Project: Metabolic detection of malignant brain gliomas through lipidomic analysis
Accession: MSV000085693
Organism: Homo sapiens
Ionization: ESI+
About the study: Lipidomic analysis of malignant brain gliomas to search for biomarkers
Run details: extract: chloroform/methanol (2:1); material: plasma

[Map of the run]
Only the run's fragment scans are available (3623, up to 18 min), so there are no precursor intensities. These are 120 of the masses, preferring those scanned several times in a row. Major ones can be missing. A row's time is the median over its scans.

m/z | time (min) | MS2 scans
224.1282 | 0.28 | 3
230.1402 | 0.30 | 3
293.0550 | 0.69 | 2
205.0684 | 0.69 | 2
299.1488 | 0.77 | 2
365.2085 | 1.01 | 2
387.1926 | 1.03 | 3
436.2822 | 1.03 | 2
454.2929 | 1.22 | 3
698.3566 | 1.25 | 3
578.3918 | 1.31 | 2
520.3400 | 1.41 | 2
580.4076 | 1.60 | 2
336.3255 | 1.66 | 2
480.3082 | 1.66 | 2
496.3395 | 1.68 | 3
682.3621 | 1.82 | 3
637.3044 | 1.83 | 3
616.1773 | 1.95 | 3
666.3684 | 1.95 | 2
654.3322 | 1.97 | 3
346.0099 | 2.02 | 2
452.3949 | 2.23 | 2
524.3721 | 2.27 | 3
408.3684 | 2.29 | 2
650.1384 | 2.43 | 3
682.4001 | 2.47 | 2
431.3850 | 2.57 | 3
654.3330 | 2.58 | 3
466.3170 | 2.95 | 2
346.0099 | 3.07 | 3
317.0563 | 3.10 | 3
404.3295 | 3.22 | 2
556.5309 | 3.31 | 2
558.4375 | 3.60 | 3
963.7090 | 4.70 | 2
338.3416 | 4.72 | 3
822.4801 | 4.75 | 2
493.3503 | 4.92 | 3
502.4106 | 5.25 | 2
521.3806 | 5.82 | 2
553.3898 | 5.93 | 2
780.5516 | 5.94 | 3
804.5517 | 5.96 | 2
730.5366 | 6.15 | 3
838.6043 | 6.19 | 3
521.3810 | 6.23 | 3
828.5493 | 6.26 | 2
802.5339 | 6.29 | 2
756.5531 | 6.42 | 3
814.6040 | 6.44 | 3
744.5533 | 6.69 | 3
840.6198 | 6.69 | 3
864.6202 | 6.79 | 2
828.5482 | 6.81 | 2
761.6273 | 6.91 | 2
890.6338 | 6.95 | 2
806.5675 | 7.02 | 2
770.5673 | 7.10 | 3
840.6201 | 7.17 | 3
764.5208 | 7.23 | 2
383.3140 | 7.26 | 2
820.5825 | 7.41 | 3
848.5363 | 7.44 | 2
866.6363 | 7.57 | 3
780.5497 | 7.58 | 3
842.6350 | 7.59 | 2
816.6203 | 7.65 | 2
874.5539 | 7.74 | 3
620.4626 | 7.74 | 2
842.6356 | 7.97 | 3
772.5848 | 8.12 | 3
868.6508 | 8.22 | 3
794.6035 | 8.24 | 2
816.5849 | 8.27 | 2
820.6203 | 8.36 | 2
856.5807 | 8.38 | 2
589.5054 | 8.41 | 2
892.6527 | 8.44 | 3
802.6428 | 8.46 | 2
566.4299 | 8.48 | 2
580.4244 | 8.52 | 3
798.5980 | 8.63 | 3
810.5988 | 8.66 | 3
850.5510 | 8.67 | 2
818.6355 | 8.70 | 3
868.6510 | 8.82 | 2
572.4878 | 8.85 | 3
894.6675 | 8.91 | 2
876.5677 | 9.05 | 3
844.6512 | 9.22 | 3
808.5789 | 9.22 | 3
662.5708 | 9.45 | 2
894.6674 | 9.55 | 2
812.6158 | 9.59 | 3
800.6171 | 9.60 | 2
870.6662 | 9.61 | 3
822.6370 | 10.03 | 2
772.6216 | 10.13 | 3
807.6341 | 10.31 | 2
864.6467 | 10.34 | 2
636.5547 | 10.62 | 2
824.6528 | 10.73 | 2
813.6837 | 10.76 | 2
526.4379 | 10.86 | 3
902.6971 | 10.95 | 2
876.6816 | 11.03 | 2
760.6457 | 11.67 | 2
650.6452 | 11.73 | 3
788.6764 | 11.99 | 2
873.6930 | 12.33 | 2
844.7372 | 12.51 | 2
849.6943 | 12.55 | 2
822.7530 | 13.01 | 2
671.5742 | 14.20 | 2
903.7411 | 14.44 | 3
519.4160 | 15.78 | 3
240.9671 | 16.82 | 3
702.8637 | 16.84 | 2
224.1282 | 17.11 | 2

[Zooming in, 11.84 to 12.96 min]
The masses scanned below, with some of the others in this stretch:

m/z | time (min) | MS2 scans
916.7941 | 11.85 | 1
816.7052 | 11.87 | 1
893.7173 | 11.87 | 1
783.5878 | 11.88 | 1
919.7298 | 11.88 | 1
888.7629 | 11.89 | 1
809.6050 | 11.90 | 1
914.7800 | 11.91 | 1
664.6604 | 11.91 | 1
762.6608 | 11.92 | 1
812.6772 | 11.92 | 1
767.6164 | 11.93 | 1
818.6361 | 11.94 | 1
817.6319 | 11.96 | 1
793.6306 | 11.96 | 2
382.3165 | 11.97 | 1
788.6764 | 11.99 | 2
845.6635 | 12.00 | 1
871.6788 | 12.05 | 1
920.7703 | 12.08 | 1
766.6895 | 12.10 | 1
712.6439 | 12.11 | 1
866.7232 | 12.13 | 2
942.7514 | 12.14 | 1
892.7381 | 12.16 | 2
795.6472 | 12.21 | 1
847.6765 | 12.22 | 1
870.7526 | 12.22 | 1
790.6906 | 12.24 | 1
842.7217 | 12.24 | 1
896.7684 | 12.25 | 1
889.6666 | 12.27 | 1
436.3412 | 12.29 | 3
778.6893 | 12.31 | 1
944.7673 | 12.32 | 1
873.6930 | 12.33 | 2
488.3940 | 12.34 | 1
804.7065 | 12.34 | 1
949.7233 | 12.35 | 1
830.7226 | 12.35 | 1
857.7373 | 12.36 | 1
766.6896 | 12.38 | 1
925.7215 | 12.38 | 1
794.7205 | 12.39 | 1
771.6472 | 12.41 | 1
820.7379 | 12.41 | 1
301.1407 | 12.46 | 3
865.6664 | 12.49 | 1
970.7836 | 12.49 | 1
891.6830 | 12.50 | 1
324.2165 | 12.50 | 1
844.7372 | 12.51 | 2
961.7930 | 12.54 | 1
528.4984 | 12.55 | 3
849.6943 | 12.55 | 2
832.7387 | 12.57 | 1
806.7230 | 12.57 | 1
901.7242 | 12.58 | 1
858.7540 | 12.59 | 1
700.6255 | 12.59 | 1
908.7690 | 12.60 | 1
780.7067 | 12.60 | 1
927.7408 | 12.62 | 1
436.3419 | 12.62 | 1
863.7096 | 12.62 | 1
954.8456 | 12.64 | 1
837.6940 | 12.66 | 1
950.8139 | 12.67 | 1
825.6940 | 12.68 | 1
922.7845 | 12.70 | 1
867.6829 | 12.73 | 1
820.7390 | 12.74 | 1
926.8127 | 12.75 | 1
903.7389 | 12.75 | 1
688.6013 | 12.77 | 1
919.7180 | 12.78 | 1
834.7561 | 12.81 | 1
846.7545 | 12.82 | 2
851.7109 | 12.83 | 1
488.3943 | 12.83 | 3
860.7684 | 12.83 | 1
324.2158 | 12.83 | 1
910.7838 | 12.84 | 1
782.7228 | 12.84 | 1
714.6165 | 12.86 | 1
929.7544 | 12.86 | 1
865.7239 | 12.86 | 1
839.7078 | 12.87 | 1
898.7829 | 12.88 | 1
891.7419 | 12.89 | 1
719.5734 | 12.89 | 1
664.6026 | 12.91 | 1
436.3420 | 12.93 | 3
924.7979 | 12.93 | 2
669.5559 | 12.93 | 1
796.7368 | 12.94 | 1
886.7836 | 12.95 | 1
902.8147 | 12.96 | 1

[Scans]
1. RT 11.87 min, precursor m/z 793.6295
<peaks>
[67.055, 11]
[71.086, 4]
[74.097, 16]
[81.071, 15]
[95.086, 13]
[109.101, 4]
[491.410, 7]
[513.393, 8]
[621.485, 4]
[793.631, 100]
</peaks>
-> Ion formula probably C49H86NaO6+.
Peaks: 793.631 = C49H86NaO6+ precursor; 621.485 = C39H66NaO4+; 513.393 = C31H54NaO4+; 109.101 = C8H13+; 95.086 = C7H11+; 81.071 = C6H9+; 71.086 = C5H11+; 67.055 = C5H7+

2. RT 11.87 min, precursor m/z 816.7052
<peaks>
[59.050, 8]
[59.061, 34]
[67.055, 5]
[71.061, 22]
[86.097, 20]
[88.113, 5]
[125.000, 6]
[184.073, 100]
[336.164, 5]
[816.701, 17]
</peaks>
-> Fragments with one fitting formula: 86.097 C5H12N+, 71.061 C3H7N2+, 59.061 C2H7N2+, 59.050 C3H7O+. No confident formula. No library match.

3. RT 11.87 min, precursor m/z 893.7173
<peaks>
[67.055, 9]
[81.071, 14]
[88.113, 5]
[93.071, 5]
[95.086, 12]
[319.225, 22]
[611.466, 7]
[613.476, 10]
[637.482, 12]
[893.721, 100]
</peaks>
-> Ion formula probably C55H98NaO7+.
Peaks: 893.721 = C55H98NaO7+ precursor; 637.482 = C39H66NaO5+; 611.466 = C37H64NaO5+; 319.225 = C18H32NaO3+; 95.086 = C7H11+; 93.071 = C7H9+; 81.071 = C6H9+; 67.055 = C5H7+

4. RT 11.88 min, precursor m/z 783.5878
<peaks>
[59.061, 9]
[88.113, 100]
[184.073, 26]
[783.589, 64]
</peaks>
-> Ion formula probably C47H84KO6+. Another ion of the same compound would help confirm this. Much of the strong signal is not assigned to this ion.

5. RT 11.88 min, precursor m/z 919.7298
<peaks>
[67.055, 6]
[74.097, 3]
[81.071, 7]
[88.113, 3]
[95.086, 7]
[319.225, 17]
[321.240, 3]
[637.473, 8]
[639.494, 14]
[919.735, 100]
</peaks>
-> Ion formula probably C57H100NaO7+.
Peaks: 919.735 = C57H100NaO7+ precursor; 321.240 = C18H34NaO3+; 319.225 = C18H32NaO3+; 95.086 = C7H11+; 81.071 = C6H9+; 67.055 = C5H7+

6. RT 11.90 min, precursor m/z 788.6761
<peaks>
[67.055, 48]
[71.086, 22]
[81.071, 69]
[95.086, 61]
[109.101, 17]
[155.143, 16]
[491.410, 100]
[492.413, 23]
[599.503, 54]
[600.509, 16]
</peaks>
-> [M+NH4]+ of TG 46:4, C49H86O6 (rule-based lipid annotation).
Peaks: 599.503 = C39H67O4+; 491.410 = C31H55O4+; 155.143 = C10H19O+; 109.101 = C8H13+; 95.086 = C7H11+; 81.071 = C6H9+; 71.086 = C5H11+; 67.055 = C5H7+

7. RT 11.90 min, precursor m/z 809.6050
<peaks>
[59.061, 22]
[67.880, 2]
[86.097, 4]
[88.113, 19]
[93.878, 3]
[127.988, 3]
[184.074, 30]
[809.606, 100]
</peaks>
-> Fragments with one fitting formula: 88.113 C5H14N+, 86.097 C5H12N+, 59.061 C2H7N2+. No confident formula. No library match.

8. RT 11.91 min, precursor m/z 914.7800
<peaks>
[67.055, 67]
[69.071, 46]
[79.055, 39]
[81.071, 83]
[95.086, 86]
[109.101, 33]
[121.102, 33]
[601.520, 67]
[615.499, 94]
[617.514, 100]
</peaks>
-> Ion formula probably C57H104NO7+.
Peaks: 617.514 = C39H69O5+; 615.499 = C39H67O5+; 601.520 = C39H69O4+; 121.102 = C9H13+; 109.101 = C8H13+; 95.086 = C7H11+; 81.071 = C6H9+; 79.055 = C6H7+; 69.071 = C5H9+; 67.055 = C5H7+

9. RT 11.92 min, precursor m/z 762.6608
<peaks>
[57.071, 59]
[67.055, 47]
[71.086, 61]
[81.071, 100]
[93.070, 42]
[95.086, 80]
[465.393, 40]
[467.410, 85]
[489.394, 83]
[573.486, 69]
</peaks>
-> [M+NH4]+ of TG 44:3, C47H84O6 (rule-based lipid annotation).
Peaks: 489.394 = C31H53O4+; 467.410 = C29H55O4+; 95.086 = C7H11+; 93.070 = C7H9+; 81.071 = C6H9+; 71.086 = C5H11+; 67.055 = C5H7+; 57.071 = C4H9+

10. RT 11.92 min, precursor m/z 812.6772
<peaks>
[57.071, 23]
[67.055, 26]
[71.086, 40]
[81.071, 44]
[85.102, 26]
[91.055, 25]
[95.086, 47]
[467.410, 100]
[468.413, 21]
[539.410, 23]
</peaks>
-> [M+NH4]+ of TG 48:6, C51H86O6 (rule-based lipid annotation).
Peaks: 539.410 = C35H55O4+; 467.410 = C29H55O4+; 95.086 = C7H11+; 91.055 = C7H7+; 85.102 = C6H13+; 81.071 = C6H9+; 71.086 = C5H11+; 67.055 = C5H7+; 57.071 = C4H9+

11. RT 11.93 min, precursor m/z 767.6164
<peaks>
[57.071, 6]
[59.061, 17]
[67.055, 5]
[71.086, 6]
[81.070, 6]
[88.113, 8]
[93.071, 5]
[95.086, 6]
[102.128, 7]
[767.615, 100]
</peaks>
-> Elutes with scan 9, and together they fit one molecule, C47H84O6, as [M+NH4]+ there and [M+Na]+ here. The ion is then C47H84NaO6+.
Peaks: 767.615 = C47H84NaO6+ precursor; 95.086 = C7H11+; 93.071 = C7H9+; 81.070 = C6H9+; 71.086 = C5H11+; 67.055 = C5H7+; 57.071 = C4H9+

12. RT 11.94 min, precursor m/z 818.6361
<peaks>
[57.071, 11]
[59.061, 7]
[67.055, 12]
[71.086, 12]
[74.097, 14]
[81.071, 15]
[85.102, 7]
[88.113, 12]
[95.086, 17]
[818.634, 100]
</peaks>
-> Fragments with one fitting formula: 95.086 C7H11+, 88.113 C5H14N+, 85.102 C6H13+, 81.071 C6H9+, 74.097 C4H12N+, 71.086 C5H11+, 67.055 C5H7+, 59.061 C2H7N2+, 57.071 C4H9+. No confident formula. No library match.

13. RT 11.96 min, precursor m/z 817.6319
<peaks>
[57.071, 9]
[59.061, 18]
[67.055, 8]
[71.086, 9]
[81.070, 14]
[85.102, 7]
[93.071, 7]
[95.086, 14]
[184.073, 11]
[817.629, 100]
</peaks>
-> Comes out with scan 10, and the two masses fit one molecule, C51H86O6, as [M+NH4]+ there and [M+Na]+ here. From this scan alone: Fragments with one fitting formula: 95.086 C7H11+, 93.071 C7H9+, 85.102 C6H13+, 81.070 C6H9+, 71.086 C5H11+, 67.055 C5H7+, 59.061 C2H7N2+, 57.071 C4H9+. No confident formula. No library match.

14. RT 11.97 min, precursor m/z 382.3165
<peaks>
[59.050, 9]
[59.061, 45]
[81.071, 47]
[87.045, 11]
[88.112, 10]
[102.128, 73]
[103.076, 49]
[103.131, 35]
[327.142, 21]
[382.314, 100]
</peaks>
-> Fragments with one fitting formula: 102.128 C6H16N+, 88.112 C5H14N+, 87.045 C4H7O2+, 81.071 C6H9+, 59.061 C2H7N2+, 59.050 C3H7O+. No confident formula. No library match.

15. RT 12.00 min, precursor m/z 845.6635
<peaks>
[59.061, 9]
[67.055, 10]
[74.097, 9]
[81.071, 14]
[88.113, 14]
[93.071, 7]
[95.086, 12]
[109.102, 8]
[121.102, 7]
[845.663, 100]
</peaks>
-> Composition C53H90NaO6+; not identified further. Likely class: Glycerolipids. Another ion of the same compound would help confirm this.
Peaks: 845.663 = C53H90NaO6+ precursor; 121.102 = C9H13+; 109.102 = C8H13+; 95.086 = C7H11+; 93.071 = C7H9+; 81.071 = C6H9+; 67.055 = C5H7+

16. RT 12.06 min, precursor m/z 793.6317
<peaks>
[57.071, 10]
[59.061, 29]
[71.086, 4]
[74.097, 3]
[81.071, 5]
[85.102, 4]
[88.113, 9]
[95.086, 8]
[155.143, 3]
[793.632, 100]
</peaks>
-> Appears at about the same time as scan 6, and the two masses fit one molecule, C49H86O6, as [M+NH4]+ there and [M+Na]+ here. That would make the ion C49H86NaO6+.

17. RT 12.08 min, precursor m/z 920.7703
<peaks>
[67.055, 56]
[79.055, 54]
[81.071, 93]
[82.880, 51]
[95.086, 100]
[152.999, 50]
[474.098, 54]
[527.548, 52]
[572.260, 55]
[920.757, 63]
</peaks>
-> Ion formula probably C59H102NO6+.
Peaks: 95.086 = C7H11+; 81.071 = C6H9+; 79.055 = C6H7+; 67.055 = C5H7+

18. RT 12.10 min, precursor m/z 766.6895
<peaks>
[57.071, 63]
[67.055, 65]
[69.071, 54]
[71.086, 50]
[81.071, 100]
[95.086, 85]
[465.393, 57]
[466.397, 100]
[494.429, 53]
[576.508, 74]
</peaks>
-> Ion formula probably C47H92NO6+. Likely class: Glycerolipids.
Peaks: 465.393 = C29H53O4+; 95.086 = C7H11+; 81.071 = C6H9+; 71.086 = C5H11+; 69.071 = C5H9+; 67.055 = C5H7+; 57.071 = C4H9+

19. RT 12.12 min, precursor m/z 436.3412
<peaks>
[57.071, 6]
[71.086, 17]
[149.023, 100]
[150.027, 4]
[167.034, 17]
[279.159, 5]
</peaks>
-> Ion C26H46NO4+, likely [M+NH4]+ of C26H42O4; structure open. Likely class: Benzene and substituted derivatives.
Peaks: 279.159 = C16H23O4+; 167.034 = C8H7O4+; 149.023 = C8H5O3+; 71.086 = C5H11+; 57.071 = C4H9+
Structure candidates for C26H42O4 [M+NH4]+, most likely first: Dinonyl phthalate, CCCCCCCCCOC(=O)c1ccccc1C(=O)OCCCCCCCCC 0.11; Octyl decyl phthalate, CCCCCCCCCCOC(=O)c1ccccc1C(=O)OCCCCCCCC 0.05; 1-O-heptyl 2-O-undecyl benzene-1,2-dicarboxylate, CCCCCCCCCCCOC(=O)c1ccccc1C(=O)OCCCCCCC 0.04; bis(2-ethylheptyl) benzene-1,2-dicarboxylate, CCCCCC(CC)COC(=O)c1ccccc1C(=O)OCC(CC)CCCCC 0.03; none of these 0.77

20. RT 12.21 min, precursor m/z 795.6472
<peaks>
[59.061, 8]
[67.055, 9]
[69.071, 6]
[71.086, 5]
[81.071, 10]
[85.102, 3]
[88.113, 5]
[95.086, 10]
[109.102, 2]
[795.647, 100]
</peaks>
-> Ion formula probably C49H88NaO6+.
Peaks: 795.647 = C49H88NaO6+ precursor; 109.102 = C8H13+; 95.086 = C7H11+; 85.102 = C6H13+; 81.071 = C6H9+; 71.086 = C5H11+; 69.071 = C5H9+; 67.055 = C5H7+

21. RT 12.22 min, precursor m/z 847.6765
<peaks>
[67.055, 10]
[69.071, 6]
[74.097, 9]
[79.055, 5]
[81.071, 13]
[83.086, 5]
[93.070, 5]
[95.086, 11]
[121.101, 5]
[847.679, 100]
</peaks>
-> Ion formula probably C53H92NaO6+.
Peaks: 847.679 = C53H92NaO6+ precursor; 121.101 = C9H13+; 95.086 = C7H11+; 93.070 = C7H9+; 83.086 = C6H11+; 81.071 = C6H9+; 79.055 = C6H7+; 69.071 = C5H9+; 67.055 = C5H7+

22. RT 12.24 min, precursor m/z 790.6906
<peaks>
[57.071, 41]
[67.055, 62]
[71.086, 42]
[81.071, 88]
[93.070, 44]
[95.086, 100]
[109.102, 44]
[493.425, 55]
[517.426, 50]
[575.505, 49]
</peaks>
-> triacylglycerol; TG 46:3; C49H88O6; [M+NH4]+.
Peaks: 575.505 = C37H67O4+; 517.426 = C33H57O4+; 493.425 = C31H57O4+; 109.102 = C8H13+; 95.086 = C7H11+; 93.070 = C7H9+; 81.071 = C6H9+; 71.086 = C5H11+; 67.055 = C5H7+; 57.071 = C4H9+

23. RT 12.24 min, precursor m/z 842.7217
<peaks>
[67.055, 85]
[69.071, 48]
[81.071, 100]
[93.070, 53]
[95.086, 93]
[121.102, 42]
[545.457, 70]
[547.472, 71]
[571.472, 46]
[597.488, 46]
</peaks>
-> [M+NH4]+ of TG 50:5, C53H92O6 (rule-based lipid annotation).
Peaks: 597.488 = C39H65O4+; 571.472 = C37H63O4+; 547.472 = C35H63O4+; 545.457 = C35H61O4+; 121.102 = C9H13+; 95.086 = C7H11+; 93.070 = C7H9+; 81.071 = C6H9+; 69.071 = C5H9+; 67.055 = C5H7+

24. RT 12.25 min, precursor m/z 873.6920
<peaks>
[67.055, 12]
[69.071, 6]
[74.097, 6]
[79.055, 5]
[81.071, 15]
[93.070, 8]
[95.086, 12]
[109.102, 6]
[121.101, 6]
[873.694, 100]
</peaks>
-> Ion formula probably C55H94NaO6+.
Peaks: 873.694 = C55H94NaO6+ precursor; 121.101 = C9H13+; 109.102 = C8H13+; 95.086 = C7H11+; 93.070 = C7H9+; 81.071 = C6H9+; 79.055 = C6H7+; 69.071 = C5H9+; 67.055 = C5H7+

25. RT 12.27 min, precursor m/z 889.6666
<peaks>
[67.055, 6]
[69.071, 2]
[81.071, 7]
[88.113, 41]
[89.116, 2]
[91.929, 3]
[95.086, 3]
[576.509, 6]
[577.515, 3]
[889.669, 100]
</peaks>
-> Composition C55H94KO6+; not identified further. Another ion of the same compound would help confirm this.

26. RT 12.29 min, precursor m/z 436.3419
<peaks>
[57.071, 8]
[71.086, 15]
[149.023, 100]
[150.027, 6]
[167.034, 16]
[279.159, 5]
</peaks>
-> Ion C26H46NO4+, likely [M+NH4]+ of C26H42O4; structure open. Likely class: Benzene and substituted derivatives.
Peaks: 279.159 = C16H23O4+; 167.034 = C8H7O4+; 149.023 = C8H5O3+; 71.086 = C5H11+; 57.071 = C4H9+
Structure candidates for C26H42O4 [M+NH4]+, most likely first: Dinonyl phthalate, CCCCCCCCCOC(=O)c1ccccc1C(=O)OCCCCCCCCC 0.11; Octyl decyl phthalate, CCCCCCCCCCOC(=O)c1ccccc1C(=O)OCCCCCCCC 0.05; 1-O-heptyl 2-O-undecyl benzene-1,2-dicarboxylate, CCCCCCCCCCCOC(=O)c1ccccc1C(=O)OCCCCCCC 0.04; bis(2-ethylheptyl) benzene-1,2-dicarboxylate, CCCCCC(CC)COC(=O)c1ccccc1C(=O)OCC(CC)CCCCC 0.03; none of these 0.77

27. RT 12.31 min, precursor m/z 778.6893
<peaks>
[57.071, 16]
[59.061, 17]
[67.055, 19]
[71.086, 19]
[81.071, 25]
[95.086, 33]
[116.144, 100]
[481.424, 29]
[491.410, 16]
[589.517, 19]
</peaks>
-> Ion formula probably C48H92NO6+. Likely class: Glycerolipids. A better scan would help confirm this.
Peaks: 491.410 = C31H55O4+; 95.086 = C7H11+; 81.071 = C6H9+; 71.086 = C5H11+; 67.055 = C5H7+; 57.071 = C4H9+

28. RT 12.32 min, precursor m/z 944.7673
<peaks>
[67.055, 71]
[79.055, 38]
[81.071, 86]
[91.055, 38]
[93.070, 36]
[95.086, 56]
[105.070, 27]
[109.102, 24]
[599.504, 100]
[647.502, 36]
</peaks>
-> triacylglycerol; TG 58:10; C61H98O6; [M+NH4]+.
Peaks: 599.504 = C39H67O4+; 109.102 = C8H13+; 105.070 = C8H9+; 95.086 = C7H11+; 93.070 = C7H9+; 91.055 = C7H7+; 81.071 = C6H9+; 79.055 = C6H7+; 67.055 = C5H7+

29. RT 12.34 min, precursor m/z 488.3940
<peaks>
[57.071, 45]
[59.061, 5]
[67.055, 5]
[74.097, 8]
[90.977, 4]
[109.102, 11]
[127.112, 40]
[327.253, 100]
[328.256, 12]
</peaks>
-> Ion formula probably C27H54NO6+.
Peaks: 327.253 = C19H35O4+; 127.112 = C8H15O+; 109.102 = C8H13+; 67.055 = C5H7+; 57.071 = C4H9+

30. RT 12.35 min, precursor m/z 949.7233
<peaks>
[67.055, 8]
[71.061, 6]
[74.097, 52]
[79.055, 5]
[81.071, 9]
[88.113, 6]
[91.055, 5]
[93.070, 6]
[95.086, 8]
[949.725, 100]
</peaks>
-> Elutes with scan 28, and the two masses fit one molecule, C61H98O6, as [M+NH4]+ there and [M+Na]+ here. That would make the ion C61H98NaO6+.

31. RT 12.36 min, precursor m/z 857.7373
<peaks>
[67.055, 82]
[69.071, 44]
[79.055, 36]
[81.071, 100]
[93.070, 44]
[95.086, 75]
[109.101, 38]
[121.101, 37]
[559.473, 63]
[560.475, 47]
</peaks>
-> Ion formula probably C54H98NO6+.

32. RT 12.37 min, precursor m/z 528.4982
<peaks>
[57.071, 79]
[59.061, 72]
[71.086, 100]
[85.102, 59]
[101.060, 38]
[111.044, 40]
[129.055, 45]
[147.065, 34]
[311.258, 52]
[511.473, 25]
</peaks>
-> Ion C32H66NO4+, likely [M+NH4]+ of C32H62O4; structure open. Likely class: Fatty Acyls.
Peaks: 511.473 = C32H63O4+; 147.065 = C6H11O4+; 129.055 = C6H9O3+; 111.044 = C6H7O2+; 101.060 = C5H9O2+; 85.102 = C6H13+; 71.086 = C5H11+; 57.071 = C4H9+
Structure candidates for C32H62O4 [M+NH4]+, most likely first: bis(11-methyldodecyl) hexanedioate, CC(C)CCCCCCCCCCOC(=O)CCCCC(=O)OCCCCCCCCCCC(C)C 0.16; ditridecyl hexanedioate, CCCCCCCCCCCCCOC(=O)CCCCC(=O)OCCCCCCCCCCCCC 0.12; none of these 0.72

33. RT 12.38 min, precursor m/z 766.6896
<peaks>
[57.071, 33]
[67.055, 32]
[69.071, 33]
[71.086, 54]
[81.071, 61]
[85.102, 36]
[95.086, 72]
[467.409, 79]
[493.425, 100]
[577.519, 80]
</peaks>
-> Lipid: TG 44:1 (C47H88O6, [M+NH4]+).
Peaks: 577.519 = C37H69O4+; 493.425 = C31H57O4+; 467.409 = C29H55O4+; 95.086 = C7H11+; 85.102 = C6H13+; 81.071 = C6H9+; 71.086 = C5H11+; 69.071 = C5H9+; 67.055 = C5H7+; 57.071 = C4H9+

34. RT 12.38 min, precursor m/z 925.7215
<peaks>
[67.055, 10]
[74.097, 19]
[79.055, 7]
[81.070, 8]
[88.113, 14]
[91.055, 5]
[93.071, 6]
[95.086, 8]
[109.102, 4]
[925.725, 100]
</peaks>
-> Composition C59H98NaO6+; not identified further. Likely class: Glycerolipids.
Peaks: 925.725 = C59H98NaO6+ precursor; 109.102 = C8H13+; 95.086 = C7H11+; 93.071 = C7H9+; 91.055 = C7H7+; 81.070 = C6H9+; 79.055 = C6H7+; 67.055 = C5H7+

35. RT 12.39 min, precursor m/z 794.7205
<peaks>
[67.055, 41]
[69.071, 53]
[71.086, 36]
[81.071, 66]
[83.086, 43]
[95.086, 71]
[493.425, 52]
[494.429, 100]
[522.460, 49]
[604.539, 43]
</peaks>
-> Ion formula probably C49H96NO6+.
Peaks: 493.425 = C31H57O4+; 95.086 = C7H11+; 83.086 = C6H11+; 81.071 = C6H9+; 71.086 = C5H11+; 69.071 = C5H9+; 67.055 = C5H7+

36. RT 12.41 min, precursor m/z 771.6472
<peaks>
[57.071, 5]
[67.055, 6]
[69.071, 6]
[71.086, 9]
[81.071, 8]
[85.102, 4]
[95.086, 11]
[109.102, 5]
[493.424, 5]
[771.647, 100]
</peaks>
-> Comes out with scan 33, and the two masses fit one molecule, C47H88O6, as [M+NH4]+ there and [M+Na]+ here. So this ion is probably C47H88NaO6+.
Peaks: 771.647 = C47H88NaO6+ precursor; 493.424 = C29H58NaO4+; 109.102 = C8H13+; 95.086 = C7H11+; 85.102 = C6H13+; 81.071 = C6H9+; 71.086 = C5H11+; 69.071 = C5H9+; 67.055 = C5H7+; 57.071 = C4H9+

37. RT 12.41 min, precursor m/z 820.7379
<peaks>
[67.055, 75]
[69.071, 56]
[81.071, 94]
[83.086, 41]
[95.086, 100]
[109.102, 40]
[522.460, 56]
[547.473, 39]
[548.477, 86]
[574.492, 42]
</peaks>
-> Ion formula probably C51H98NO6+.
Peaks: 547.473 = C35H63O4+; 109.102 = C8H13+; 95.086 = C7H11+; 83.086 = C6H11+; 81.071 = C6H9+; 69.071 = C5H9+; 67.055 = C5H7+

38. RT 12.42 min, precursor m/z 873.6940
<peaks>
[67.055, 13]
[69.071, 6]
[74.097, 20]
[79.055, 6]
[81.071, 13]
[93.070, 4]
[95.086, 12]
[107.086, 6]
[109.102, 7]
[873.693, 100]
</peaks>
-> Composition C55H94NaO6+; not identified further. Likely class: Glycerolipids. A better scan would help confirm this.
Peaks: 873.693 = C55H94NaO6+ precursor; 109.102 = C8H13+; 107.086 = C8H11+; 95.086 = C7H11+; 93.070 = C7H9+; 81.071 = C6H9+; 79.055 = C6H7+; 69.071 = C5H9+; 67.055 = C5H7+

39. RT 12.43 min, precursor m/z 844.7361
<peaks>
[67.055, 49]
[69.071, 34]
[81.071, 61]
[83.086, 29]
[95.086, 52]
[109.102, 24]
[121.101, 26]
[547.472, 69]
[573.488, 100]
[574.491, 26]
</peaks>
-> Lipid: TG 50:4 (C53H94O6, [M+NH4]+).
Peaks: 573.488 = C37H65O4+; 547.472 = C35H63O4+; 121.101 = C9H13+; 109.102 = C8H13+; 95.086 = C7H11+; 83.086 = C6H11+; 81.071 = C6H9+; 69.071 = C5H9+; 67.055 = C5H7+

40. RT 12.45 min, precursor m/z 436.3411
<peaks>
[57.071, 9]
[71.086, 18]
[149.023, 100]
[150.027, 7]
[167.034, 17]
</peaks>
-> Ion C26H46NO4+, likely [M+NH4]+ of C26H42O4; structure open. Likely class: Benzene and substituted derivatives.
Peaks: 167.034 = C8H7O4+; 149.023 = C8H5O3+; 71.086 = C5H11+; 57.071 = C4H9+
Structure candidates for C26H42O4 [M+NH4]+, most likely first: Dinonyl phthalate, CCCCCCCCCOC(=O)c1ccccc1C(=O)OCCCCCCCCC 0.11; Octyl decyl phthalate, CCCCCCCCCCOC(=O)c1ccccc1C(=O)OCCCCCCCC 0.05; 1-O-heptyl 2-O-undecyl benzene-1,2-dicarboxylate, CCCCCCCCCCCOC(=O)c1ccccc1C(=O)OCCCCCCC 0.04; bis(2-ethylheptyl) benzene-1,2-dicarboxylate, CCCCCC(CC)COC(=O)c1ccccc1C(=O)OCC(CC)CCCCC 0.03; none of these 0.77

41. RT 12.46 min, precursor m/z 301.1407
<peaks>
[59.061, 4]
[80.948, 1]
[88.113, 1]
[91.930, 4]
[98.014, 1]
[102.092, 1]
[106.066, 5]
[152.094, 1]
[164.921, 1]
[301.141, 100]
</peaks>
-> Ion formula probably C16H22NaO4+. A better scan would help confirm this.

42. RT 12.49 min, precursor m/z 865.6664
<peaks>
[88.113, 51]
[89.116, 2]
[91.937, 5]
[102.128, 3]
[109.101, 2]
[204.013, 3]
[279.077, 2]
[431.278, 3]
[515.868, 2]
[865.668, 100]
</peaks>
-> Comes out with scan 39, and the two masses fit one molecule, C53H94O6, as [M+NH4]+ there and [M+K]+ here. Without that clue: Fragments with one fitting formula: 102.128 C6H16N+, 88.113 C5H14N+. No confident formula. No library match.

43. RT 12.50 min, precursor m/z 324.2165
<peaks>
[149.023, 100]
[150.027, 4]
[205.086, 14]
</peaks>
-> Tentatively 2-O-(3-methylbutyl) 1-O-pentyl benzene-1,2-dicarboxylate, CCCCCOC(=O)c1ccccc1C(=O)OCCC(C)C or a related isomer (C18H26O4, [M+NH4]+). Likely class: Benzene and substituted derivatives.
Peaks: 149.023 = C8H5O3+

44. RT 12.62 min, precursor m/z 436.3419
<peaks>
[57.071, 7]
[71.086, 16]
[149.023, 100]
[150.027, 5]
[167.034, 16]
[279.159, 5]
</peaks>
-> Ion C26H46NO4+, likely [M+NH4]+ of C26H42O4; structure open. Likely class: Benzene and substituted derivatives.
Peaks: 279.159 = C16H23O4+; 167.034 = C8H7O4+; 149.023 = C8H5O3+; 71.086 = C5H11+; 57.071 = C4H9+
Structure candidates for C26H42O4 [M+NH4]+, most likely first: Dinonyl phthalate, CCCCCCCCCOC(=O)c1ccccc1C(=O)OCCCCCCCCC 0.11; Octyl decyl phthalate, CCCCCCCCCCOC(=O)c1ccccc1C(=O)OCCCCCCCC 0.05; 1-O-heptyl 2-O-undecyl benzene-1,2-dicarboxylate, CCCCCCCCCCCOC(=O)c1ccccc1C(=O)OCCCCCCC 0.04; bis(2-ethylheptyl) benzene-1,2-dicarboxylate, CCCCCC(CC)COC(=O)c1ccccc1C(=O)OCC(CC)CCCCC 0.03; none of these 0.77

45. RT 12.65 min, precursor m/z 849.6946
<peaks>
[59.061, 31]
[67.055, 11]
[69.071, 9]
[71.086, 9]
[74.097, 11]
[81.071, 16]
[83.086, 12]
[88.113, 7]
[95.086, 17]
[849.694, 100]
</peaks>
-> This mass peaks at the same time as that of scan 39, and together they fit one molecule, C53H94O6, as [M+NH4]+ there and [M+Na]+ here. That would make the ion C53H94NaO6+.
Peaks: 849.694 = C53H94NaO6+ precursor; 95.086 = C7H11+; 83.086 = C6H11+; 81.071 = C6H9+; 71.086 = C5H11+; 69.071 = C5H9+; 67.055 = C5H7+

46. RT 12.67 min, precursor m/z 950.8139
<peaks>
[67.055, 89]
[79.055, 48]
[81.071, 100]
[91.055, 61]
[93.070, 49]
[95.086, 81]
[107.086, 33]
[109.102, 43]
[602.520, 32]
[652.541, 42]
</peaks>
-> Composition C61H108NO6+; not identified further. Likely class: Glycerolipids. A better scan would help confirm this.
Peaks: 109.102 = C8H13+; 107.086 = C8H11+; 95.086 = C7H11+; 93.070 = C7H9+; 91.055 = C7H7+; 81.071 = C6H9+; 79.055 = C6H7+; 67.055 = C5H7+

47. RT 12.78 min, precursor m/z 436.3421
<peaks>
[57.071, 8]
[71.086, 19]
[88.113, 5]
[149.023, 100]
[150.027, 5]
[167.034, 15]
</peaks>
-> Ion C26H46NO4+, likely [M+NH4]+ of C26H42O4; structure open. Likely class: Benzene and substituted derivatives.
Peaks: 167.034 = C8H7O4+; 149.023 = C8H5O3+; 71.086 = C5H11+; 57.071 = C4H9+
Structure candidates for C26H42O4 [M+NH4]+, most likely first: Dinonyl phthalate, CCCCCCCCCOC(=O)c1ccccc1C(=O)OCCCCCCCCC 0.11; Octyl decyl phthalate, CCCCCCCCCCOC(=O)c1ccccc1C(=O)OCCCCCCCC 0.05; 1-O-heptyl 2-O-undecyl benzene-1,2-dicarboxylate, CCCCCCCCCCCOC(=O)c1ccccc1C(=O)OCCCCCCC 0.04; bis(2-ethylheptyl) benzene-1,2-dicarboxylate, CCCCCC(CC)COC(=O)c1ccccc1C(=O)OCC(CC)CCCCC 0.03; none of these 0.77

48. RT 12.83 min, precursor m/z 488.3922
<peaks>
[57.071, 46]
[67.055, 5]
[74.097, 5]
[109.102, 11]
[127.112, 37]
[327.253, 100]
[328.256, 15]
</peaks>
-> Ion formula probably C27H54NO6+.
Peaks: 327.253 = C19H35O4+; 127.112 = C8H15O+; 109.102 = C8H13+; 67.055 = C5H7+; 57.071 = C4H9+

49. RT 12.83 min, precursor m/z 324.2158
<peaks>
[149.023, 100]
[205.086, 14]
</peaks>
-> Tentatively 2-O-(3-methylbutyl) 1-O-pentyl benzene-1,2-dicarboxylate, CCCCCOC(=O)c1ccccc1C(=O)OCCC(C)C or a related isomer (C18H26O4, [M+NH4]+). Likely class: Benzene and substituted derivatives.
Peaks: 149.023 = C8H5O3+

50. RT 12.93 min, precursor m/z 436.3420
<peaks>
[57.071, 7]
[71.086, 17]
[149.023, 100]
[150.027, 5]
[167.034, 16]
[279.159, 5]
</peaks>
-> Ion C26H46NO4+, likely [M+NH4]+ of C26H42O4; structure open. Likely class: Benzene and substituted derivatives.
Peaks: 279.159 = C16H23O4+; 167.034 = C8H7O4+; 149.023 = C8H5O3+; 71.086 = C5H11+; 57.071 = C4H9+
Structure candidates for C26H42O4 [M+NH4]+, most likely first: Dinonyl phthalate, CCCCCCCCCOC(=O)c1ccccc1C(=O)OCCCCCCCCC 0.11; Octyl decyl phthalate, CCCCCCCCCCOC(=O)c1ccccc1C(=O)OCCCCCCCC 0.05; 1-O-heptyl 2-O-undecyl benzene-1,2-dicarboxylate, CCCCCCCCCCCOC(=O)c1ccccc1C(=O)OCCCCCCC 0.04; bis(2-ethylheptyl) benzene-1,2-dicarboxylate, CCCCCC(CC)COC(=O)c1ccccc1C(=O)OCC(CC)CCCCC 0.03; none of these 0.77

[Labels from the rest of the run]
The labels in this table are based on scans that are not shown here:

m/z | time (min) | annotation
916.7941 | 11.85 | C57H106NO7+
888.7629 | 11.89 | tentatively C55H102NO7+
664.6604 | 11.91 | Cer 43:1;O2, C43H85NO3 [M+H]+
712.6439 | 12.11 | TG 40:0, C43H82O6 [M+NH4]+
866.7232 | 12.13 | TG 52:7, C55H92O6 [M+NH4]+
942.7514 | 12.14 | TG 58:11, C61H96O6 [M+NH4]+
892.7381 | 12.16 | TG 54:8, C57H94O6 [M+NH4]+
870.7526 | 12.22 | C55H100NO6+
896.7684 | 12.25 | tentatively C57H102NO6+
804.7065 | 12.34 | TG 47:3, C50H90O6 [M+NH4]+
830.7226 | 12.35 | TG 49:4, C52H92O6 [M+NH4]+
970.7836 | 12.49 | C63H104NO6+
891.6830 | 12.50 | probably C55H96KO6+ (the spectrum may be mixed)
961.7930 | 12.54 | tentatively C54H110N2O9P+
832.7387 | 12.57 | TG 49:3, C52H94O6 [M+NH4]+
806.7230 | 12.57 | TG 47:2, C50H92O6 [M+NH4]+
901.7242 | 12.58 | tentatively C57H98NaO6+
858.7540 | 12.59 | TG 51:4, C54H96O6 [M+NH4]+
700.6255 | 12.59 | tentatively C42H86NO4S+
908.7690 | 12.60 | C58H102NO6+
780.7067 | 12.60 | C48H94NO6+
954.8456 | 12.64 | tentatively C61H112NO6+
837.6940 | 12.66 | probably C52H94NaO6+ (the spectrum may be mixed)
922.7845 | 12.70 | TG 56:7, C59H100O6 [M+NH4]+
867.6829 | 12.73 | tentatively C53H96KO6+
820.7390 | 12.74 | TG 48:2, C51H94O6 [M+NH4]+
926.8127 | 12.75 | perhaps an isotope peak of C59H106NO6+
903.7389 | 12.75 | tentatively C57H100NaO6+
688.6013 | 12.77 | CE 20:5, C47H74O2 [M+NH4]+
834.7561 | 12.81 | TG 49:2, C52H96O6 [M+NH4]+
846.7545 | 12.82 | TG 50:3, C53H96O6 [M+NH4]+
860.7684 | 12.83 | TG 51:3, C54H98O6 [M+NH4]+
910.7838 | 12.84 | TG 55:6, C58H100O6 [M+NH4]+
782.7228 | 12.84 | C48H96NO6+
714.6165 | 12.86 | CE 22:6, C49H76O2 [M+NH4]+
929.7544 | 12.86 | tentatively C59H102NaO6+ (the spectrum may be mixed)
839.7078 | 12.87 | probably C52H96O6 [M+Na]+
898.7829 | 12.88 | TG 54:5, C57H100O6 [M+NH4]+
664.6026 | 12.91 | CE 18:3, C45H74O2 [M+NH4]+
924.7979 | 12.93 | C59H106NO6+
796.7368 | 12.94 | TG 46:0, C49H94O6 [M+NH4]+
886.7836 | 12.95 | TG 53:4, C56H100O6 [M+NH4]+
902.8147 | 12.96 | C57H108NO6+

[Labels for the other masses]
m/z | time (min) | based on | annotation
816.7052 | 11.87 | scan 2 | unknown
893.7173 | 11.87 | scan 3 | tentatively C55H98NaO7+
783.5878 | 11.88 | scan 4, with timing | probably [M+K]+ of the molecule that gives 762.6608 (TG 44:3)
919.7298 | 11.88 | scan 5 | tentatively C57H100NaO7+
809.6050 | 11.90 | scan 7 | unknown
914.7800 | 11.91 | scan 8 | tentatively C57H104NO7+
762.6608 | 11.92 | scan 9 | TG 44:3, C47H84O6 [M+NH4]+
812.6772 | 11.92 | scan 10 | TG 48:6, C51H86O6 [M+NH4]+
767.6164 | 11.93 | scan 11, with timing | probably [M+Na]+ of the molecule that gives 762.6608 (TG 44:3)
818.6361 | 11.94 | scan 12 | unknown
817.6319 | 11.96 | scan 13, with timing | probably [M+Na]+ of the molecule that gives 812.6772 (TG 48:6)
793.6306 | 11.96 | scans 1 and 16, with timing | probably [M+Na]+ of the molecule that gives 788.6764 (TG 46:4)
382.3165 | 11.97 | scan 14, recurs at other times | unknown (perhaps background, or a peak's tail)
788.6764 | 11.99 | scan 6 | TG 46:4, C49H86O6 [M+NH4]+
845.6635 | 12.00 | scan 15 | probably C53H90NaO6+
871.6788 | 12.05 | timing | probably [M+Na]+ of the molecule that gives 866.7232 (TG 52:7)
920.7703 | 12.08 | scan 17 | tentatively C59H102NO6+
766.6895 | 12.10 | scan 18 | tentatively C47H92NO6+
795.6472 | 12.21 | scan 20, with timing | probably [M+Na]+ of the molecule that gives 790.6906 (TG 46:3)
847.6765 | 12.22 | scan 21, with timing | probably [M+Na]+ of the molecule that gives 842.7217 (TG 50:5)
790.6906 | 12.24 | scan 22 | TG 46:3, C49H88O6 [M+NH4]+
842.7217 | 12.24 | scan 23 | TG 50:5, C53H92O6 [M+NH4]+
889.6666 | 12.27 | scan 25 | probably C55H94KO6+
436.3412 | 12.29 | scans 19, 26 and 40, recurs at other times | probably C26H42O4 [M+NH4]+ (perhaps background, or a peak's tail)
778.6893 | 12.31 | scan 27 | tentatively C48H92NO6+
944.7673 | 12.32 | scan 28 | TG 58:10, C61H98O6 [M+NH4]+
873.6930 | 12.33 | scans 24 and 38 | tentatively C55H94NaO6+
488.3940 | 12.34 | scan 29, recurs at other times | tentatively C27H54NO6+ (perhaps background, or a peak's tail)
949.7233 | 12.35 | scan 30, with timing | probably [M+Na]+ of the molecule that gives 944.7673 (TG 58:10)
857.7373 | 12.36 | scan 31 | perhaps an isotope peak of C54H98NO6+
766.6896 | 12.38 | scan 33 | TG 44:1, C47H88O6 [M+NH4]+
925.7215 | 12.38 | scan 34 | C59H98NaO6+
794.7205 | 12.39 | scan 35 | tentatively C49H96NO6+
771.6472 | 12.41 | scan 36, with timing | probably [M+Na]+ of the molecule that gives 766.6896 (TG 44:1)
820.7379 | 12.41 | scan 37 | tentatively C51H98NO6+
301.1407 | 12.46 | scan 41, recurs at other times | tentatively C16H22NaO4+ (perhaps background, or a peak's tail)
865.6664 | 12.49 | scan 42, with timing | probably [M+K]+ of the molecule that gives 844.7372 (TG 50:4)
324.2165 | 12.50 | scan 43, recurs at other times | tentatively 2-O-(3-methylbutyl) 1-O-pentyl benzene-1,2-dicarboxylate or an isomer, C18H26O4 [M+NH4]+, usually a lab contaminant (perhaps background, or a peak's tail)
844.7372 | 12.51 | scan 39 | TG 50:4, C53H94O6 [M+NH4]+
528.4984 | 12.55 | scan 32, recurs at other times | probably C32H62O4 [M+NH4]+ (perhaps background, or a peak's tail)
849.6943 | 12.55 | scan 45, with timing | probably [M+Na]+ of the molecule that gives 844.7372 (TG 50:4)
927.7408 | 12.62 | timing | probably [M+Na]+ of the molecule that gives 922.7845 (TG 56:7)
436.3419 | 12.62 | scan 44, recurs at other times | probably C26H42O4 [M+NH4]+ (perhaps background, or a peak's tail)
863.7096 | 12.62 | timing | probably [M+Na]+ of the molecule that gives 858.7540 (TG 51:4)
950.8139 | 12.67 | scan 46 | probably C61H108NO6+
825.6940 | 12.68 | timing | probably [M+Na]+ of the molecule that gives 820.7390 (TG 48:2)
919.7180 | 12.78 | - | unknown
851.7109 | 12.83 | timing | probably [M+Na]+ of the molecule that gives 846.7545 (TG 50:3)
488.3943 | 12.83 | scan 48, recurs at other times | tentatively C27H54NO6+ (perhaps background, or a peak's tail)
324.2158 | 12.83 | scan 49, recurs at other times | tentatively 2-O-(3-methylbutyl) 1-O-pentyl benzene-1,2-dicarboxylate or an isomer, C18H26O4 [M+NH4]+, usually a lab contaminant (perhaps background, or a peak's tail)
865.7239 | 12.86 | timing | probably [M+Na]+ of the molecule that gives 860.7684 (TG 51:3)
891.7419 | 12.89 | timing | probably [M+Na]+ of the molecule that gives 886.7836 (TG 53:4)
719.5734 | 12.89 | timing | probably [M+Na]+ of the molecule that gives 714.6165 (CE 22:6)
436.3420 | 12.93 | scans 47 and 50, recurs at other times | probably C26H42O4 [M+NH4]+ (perhaps background, or a peak's tail)
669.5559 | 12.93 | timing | probably [M+Na]+ of the molecule that gives 664.6026 (CE 18:3)

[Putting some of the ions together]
- At 11.92 min, 3 masses probably come from one molecule, TG 44:3 (C47H84O6): 762.6608 [M+NH4]+, 767.6164 [M+Na]+ and 783.5878 [M+K]+.
- At 11.92 min, 2 masses probably come from one molecule, TG 48:6 (C51H86O6): 812.6772 [M+NH4]+ and 817.6319 [M+Na]+.
- At 11.99 min, 2 masses probably come from one molecule, TG 46:4 (C49H86O6): 788.6764 [M+NH4]+ and 793.6306 [M+Na]+.
- At 12.13 min, 2 masses probably come from one molecule, TG 52:7 (C55H92O6): 866.7232 [M+NH4]+ and 871.6788 [M+Na]+.
- At 12.24 min, 2 masses probably come from one molecule, TG 46:3 (C49H88O6): 790.6906 [M+NH4]+ and 795.6472 [M+Na]+.
- At 12.24 min, 2 masses probably come from one molecule, TG 50:5 (C53H92O6): 842.7217 [M+NH4]+ and 847.6765 [M+Na]+.
- At 12.32 min, 2 masses probably come from one molecule, TG 58:10 (C61H98O6): 944.7673 [M+NH4]+ and 949.7233 [M+Na]+.
- At 12.38 min, 2 masses probably come from one molecule, TG 44:1 (C47H88O6): 766.6896 [M+NH4]+ and 771.6472 [M+Na]+.
- At 12.51 min, 3 masses probably come from one molecule, TG 50:4 (C53H94O6): 844.7372 [M+NH4]+, 849.6943 [M+Na]+ and 865.6664 [M+K]+.
- At 12.59 min, 2 masses probably come from one molecule, TG 51:4 (C54H96O6): 858.7540 [M+NH4]+ and 863.7096 [M+Na]+.
- At 12.70 min, 2 masses probably come from one molecule, TG 56:7 (C59H100O6): 922.7845 [M+NH4]+ and 927.7408 [M+Na]+.
- At 12.74 min, 2 masses probably come from one molecule, TG 48:2 (C51H94O6): 820.7390 [M+NH4]+ and 825.6940 [M+Na]+.
- At 12.82 min, 2 masses probably come from one molecule, TG 50:3 (C53H96O6): 846.7545 [M+NH4]+ and 851.7109 [M+Na]+.
- At 12.83 min, 2 masses probably come from one molecule, TG 51:3 (C54H98O6): 860.7684 [M+NH4]+ and 865.7239 [M+Na]+.
- At 12.86 min, 2 masses probably come from one molecule, CE 22:6 (C49H76O2): 714.6165 [M+NH4]+ and 719.5734 [M+Na]+.
- At 12.91 min, 2 masses probably come from one molecule, CE 18:3 (C45H74O2): 664.6026 [M+NH4]+ and 669.5559 [M+Na]+.
- At 12.95 min, 2 masses probably come from one molecule, TG 53:4 (C56H100O6): 886.7836 [M+NH4]+ and 891.7419 [M+Na]+.